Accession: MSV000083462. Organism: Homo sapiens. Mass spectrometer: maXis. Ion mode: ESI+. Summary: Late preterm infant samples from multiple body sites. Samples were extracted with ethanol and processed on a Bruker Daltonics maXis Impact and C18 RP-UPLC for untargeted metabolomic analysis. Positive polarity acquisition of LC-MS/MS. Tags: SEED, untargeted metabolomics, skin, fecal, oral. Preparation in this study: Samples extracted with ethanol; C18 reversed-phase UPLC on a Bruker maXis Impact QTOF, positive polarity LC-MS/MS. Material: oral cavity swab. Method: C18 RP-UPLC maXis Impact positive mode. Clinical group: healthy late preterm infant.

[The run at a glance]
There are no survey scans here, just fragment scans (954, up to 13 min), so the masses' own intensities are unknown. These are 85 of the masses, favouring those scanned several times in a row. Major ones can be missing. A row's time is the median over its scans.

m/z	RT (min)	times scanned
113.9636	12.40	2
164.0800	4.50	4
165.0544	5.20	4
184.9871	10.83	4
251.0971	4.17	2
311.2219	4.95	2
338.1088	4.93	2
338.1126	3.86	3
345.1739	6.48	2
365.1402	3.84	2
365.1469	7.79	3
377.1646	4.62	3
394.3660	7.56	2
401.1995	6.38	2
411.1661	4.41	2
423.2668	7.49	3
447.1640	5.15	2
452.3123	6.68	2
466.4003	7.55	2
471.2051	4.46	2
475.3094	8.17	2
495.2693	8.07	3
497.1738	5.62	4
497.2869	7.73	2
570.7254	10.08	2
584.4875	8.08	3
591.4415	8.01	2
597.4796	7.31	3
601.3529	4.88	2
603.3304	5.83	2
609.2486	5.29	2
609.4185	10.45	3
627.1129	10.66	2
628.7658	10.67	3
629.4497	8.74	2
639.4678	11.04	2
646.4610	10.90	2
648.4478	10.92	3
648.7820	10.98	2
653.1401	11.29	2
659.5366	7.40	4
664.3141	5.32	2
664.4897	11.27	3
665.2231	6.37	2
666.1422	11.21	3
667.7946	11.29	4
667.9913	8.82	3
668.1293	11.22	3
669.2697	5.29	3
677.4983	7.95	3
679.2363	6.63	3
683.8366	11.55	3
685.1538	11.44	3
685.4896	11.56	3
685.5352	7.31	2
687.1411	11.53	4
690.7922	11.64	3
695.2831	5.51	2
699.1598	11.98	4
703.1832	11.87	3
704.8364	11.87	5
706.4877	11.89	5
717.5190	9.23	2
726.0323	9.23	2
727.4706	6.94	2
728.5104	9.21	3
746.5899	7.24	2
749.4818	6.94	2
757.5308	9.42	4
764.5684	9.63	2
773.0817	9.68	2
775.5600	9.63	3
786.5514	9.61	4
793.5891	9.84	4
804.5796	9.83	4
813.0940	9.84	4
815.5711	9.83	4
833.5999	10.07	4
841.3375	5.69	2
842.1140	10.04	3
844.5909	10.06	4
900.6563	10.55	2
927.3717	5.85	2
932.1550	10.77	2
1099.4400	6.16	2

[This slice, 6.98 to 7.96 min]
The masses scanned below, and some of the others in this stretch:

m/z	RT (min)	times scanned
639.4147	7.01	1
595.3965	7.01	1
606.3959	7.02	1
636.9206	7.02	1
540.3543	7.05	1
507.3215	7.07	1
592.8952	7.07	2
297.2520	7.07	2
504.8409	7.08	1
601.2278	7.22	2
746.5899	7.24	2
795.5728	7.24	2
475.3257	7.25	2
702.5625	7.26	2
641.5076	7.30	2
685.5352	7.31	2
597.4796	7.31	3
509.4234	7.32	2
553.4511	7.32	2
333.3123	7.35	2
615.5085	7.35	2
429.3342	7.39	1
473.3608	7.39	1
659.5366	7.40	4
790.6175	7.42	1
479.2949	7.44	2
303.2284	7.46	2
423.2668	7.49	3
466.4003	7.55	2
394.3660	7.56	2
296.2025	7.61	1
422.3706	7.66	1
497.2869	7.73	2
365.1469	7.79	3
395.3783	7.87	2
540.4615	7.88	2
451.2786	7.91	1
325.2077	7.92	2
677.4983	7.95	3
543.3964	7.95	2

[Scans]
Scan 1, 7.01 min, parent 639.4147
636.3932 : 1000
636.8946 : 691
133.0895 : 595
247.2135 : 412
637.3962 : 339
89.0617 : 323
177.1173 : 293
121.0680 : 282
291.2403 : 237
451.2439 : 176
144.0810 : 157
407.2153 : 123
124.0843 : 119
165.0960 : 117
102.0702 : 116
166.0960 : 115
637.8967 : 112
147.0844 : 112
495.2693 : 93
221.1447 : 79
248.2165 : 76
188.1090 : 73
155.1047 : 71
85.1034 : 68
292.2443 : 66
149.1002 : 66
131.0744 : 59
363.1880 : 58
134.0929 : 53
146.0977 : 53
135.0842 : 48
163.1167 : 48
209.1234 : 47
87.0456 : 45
Best ion formula, uncertain: C33H60NaO10+. This scan alone may not settle the call.

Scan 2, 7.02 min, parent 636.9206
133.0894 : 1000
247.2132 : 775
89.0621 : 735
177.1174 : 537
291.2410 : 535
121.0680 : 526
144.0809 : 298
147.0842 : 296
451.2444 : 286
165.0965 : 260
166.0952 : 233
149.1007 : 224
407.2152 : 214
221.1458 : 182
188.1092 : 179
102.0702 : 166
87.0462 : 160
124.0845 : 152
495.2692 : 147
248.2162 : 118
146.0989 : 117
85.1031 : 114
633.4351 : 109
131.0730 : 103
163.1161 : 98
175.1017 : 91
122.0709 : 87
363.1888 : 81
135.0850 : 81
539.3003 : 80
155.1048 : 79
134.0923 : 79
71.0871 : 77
Low-mass fragments fit 85.1031 C6H13+, 71.0871 C5H11+.

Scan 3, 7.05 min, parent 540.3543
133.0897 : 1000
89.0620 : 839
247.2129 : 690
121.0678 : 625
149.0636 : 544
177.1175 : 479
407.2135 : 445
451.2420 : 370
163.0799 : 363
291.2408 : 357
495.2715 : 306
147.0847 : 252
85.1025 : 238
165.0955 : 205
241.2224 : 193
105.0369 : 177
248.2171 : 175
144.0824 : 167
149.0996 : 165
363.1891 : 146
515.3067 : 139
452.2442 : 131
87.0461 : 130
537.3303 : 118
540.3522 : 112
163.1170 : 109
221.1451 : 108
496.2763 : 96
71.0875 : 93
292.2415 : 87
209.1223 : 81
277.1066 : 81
Low-mass fragments fit 87.0461 C4H7O2+, 85.1025 C6H13+, 71.0875 C5H11+.

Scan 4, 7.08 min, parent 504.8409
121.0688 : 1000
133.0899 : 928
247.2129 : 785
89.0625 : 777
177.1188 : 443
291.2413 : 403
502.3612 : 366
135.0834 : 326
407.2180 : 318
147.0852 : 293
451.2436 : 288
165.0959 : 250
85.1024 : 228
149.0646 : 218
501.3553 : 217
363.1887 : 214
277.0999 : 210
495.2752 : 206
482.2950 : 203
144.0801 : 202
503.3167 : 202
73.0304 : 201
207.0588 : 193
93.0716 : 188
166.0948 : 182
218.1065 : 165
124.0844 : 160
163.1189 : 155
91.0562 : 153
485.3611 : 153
Low-mass fragments fit 93.0716 C7H9+, 85.1024 C6H13+, 73.0304 C3H5O2+.

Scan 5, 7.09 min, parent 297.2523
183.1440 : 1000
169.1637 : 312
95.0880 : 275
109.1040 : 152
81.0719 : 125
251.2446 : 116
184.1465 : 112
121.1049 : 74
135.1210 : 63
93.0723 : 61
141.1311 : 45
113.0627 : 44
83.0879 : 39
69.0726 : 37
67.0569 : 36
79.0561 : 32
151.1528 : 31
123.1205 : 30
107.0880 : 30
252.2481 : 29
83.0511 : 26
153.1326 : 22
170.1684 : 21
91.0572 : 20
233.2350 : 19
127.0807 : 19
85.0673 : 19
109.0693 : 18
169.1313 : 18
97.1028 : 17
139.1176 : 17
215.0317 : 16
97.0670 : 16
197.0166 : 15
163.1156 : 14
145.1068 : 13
Mass differences fit CH2O2 to 251.2446. Low-mass fragments fit 81.0719 C6H9+.

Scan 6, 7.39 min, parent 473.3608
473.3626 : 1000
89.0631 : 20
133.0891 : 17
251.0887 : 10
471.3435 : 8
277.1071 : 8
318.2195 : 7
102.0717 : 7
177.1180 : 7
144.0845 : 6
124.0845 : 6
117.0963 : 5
Best ion formula, uncertain: C30H49O4+. This scan alone may not settle the call.

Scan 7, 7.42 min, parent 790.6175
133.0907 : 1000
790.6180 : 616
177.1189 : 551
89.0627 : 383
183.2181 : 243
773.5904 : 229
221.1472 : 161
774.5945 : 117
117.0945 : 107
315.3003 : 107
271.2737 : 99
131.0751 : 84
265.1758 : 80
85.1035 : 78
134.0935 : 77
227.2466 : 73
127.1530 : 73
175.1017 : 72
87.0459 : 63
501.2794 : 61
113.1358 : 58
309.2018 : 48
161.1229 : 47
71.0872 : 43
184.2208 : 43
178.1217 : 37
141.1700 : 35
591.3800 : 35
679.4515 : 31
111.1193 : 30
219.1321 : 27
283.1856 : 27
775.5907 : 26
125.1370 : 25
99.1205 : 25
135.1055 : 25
Mass differences fit NH3 to 773.5904. Low-mass fragments fit 87.0459 C4H7O2+.

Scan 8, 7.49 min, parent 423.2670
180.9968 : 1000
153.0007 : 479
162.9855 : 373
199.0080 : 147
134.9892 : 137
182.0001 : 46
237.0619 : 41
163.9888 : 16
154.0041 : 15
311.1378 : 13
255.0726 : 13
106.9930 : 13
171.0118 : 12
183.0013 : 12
Tentative formulas, best first: C23H39N2O3S+, score 0.15.

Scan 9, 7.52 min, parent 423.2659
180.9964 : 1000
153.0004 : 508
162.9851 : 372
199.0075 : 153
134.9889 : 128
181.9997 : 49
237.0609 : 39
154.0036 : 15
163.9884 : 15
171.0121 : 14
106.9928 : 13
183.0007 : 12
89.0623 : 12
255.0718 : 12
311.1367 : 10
Tentative formulas, best first: C23H39N2O3S+, score 0.11.

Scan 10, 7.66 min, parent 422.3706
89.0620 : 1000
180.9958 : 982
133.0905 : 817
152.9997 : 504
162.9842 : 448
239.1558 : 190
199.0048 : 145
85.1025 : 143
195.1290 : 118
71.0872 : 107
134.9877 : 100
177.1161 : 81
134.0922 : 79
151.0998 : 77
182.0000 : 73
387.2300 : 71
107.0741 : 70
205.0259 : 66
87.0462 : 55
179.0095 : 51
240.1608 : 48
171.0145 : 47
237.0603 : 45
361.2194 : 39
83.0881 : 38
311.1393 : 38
Low-mass fragments fit 85.1025 C6H13+, 71.0872 C5H11+.

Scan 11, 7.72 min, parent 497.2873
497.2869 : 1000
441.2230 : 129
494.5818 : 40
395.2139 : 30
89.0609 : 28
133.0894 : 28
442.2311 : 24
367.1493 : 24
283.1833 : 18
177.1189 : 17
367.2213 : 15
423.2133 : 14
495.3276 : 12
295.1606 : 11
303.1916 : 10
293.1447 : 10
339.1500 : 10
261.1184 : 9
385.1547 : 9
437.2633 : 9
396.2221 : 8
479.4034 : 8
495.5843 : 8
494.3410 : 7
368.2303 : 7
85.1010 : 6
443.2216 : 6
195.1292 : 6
Mass differences fit C4H8 to 441.2230. Low-mass fragments fit 89.0609 C4H9O2+.

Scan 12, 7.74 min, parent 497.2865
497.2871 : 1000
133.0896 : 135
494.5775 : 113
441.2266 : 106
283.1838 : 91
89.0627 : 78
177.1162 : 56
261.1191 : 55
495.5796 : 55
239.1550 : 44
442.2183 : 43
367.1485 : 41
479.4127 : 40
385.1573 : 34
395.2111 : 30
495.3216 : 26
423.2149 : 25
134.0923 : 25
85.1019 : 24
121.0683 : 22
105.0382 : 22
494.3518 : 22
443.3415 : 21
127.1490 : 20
Mass differences fit C4H8 to 441.2266. Low-mass fragments fit 127.1490 C9H19+, 85.1019 C6H13+.

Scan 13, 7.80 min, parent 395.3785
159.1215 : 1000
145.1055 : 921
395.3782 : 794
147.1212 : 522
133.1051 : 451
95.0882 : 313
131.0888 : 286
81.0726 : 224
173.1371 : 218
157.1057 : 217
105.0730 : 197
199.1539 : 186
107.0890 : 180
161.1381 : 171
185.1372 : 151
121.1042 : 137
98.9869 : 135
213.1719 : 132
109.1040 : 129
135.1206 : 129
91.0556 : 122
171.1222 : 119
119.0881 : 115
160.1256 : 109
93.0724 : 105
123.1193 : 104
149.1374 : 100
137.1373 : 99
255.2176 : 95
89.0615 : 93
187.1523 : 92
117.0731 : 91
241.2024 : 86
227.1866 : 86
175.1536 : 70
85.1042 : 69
Low-mass fragments fit 89.0615 C4H9O2+.

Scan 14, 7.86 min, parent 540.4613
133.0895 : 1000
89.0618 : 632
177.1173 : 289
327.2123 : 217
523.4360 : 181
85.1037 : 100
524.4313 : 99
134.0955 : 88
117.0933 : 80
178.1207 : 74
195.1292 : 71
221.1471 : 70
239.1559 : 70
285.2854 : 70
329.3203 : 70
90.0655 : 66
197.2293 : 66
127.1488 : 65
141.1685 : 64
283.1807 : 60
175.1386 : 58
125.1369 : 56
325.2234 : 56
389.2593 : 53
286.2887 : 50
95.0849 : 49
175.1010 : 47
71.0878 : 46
Best ion formula, uncertain: C32H62NO5+. This scan alone may not settle the call. Much of the strong signal is not assigned to this ion.

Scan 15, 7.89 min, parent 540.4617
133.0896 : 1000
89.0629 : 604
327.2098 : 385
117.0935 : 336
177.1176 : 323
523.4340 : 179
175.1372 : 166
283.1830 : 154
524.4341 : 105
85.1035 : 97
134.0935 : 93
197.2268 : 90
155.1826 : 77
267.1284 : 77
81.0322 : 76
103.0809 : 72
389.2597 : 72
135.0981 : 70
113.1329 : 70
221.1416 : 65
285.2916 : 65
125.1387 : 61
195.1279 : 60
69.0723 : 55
Best ion formula, uncertain: C32H62NO5+. This scan alone may not settle the call. Much of the strong signal is not assigned to this ion.

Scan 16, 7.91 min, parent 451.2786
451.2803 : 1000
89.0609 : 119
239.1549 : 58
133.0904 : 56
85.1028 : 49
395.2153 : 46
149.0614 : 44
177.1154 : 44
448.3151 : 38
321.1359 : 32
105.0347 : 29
Best ion formula, uncertain: C27H40NaO4+. This ion alone may not settle the call.
Peak formulas, by exact mass:
85.1028 C6H13+
105.0347 C7H5O+
149.0614 C9H9O2+
395.2153 C23H32NaO4+ (loss of C4H8)
451.2803 precursor

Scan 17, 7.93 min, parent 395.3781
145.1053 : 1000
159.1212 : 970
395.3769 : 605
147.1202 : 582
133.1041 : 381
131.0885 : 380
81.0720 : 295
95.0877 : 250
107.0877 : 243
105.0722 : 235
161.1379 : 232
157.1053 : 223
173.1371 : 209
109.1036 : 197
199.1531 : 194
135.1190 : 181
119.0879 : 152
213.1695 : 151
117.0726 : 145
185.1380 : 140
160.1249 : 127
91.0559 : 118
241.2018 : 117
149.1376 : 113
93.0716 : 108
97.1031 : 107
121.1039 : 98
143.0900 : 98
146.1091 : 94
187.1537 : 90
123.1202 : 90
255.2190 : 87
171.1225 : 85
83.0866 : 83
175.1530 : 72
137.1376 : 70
Low-mass fragments fit 97.1031 C7H13+, 93.0716 C7H9+, 83.0866 C6H11+.

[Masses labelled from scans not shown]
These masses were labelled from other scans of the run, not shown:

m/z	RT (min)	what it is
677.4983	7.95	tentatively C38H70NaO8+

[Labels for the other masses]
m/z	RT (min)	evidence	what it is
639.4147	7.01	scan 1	tentatively C33H60NaO10+
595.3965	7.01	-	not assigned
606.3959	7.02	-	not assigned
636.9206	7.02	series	probably an ethoxylated polymer, one of a series with steps of C2H4O
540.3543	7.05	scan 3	not assigned
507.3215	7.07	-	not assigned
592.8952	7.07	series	probably an ethoxylated polymer, one of a series with steps of C2H4O
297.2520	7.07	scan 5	not assigned
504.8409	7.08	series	probably an ethoxylated polymer, one of a series with steps of C2H4O
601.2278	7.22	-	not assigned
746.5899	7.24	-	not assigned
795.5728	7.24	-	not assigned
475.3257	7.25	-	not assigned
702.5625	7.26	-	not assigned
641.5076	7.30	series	probably an ethoxylated polymer, one of a series with steps of C2H4O
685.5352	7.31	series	probably an ethoxylated polymer, one of a series with steps of C2H4O
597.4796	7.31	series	probably an ethoxylated polymer, one of a series with steps of C2H4O
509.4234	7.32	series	probably an ethoxylated polymer, one of a series with steps of C2H4O
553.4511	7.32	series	probably an ethoxylated polymer, one of a series with steps of C2H4O
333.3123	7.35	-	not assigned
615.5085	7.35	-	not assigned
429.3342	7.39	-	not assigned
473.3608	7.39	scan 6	tentatively C30H49O4+
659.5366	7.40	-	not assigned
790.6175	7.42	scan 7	not assigned
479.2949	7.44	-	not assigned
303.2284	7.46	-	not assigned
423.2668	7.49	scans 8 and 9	not assigned
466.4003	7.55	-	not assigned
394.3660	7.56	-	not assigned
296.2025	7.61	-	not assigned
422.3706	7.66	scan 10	not assigned
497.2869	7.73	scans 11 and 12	not assigned
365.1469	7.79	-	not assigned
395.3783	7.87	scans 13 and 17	not assigned
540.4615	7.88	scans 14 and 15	tentatively C32H62NO5+ (the spectrum may be mixed), in a PEG-type series, so probably a contaminant
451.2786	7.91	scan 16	tentatively C27H40NaO4+
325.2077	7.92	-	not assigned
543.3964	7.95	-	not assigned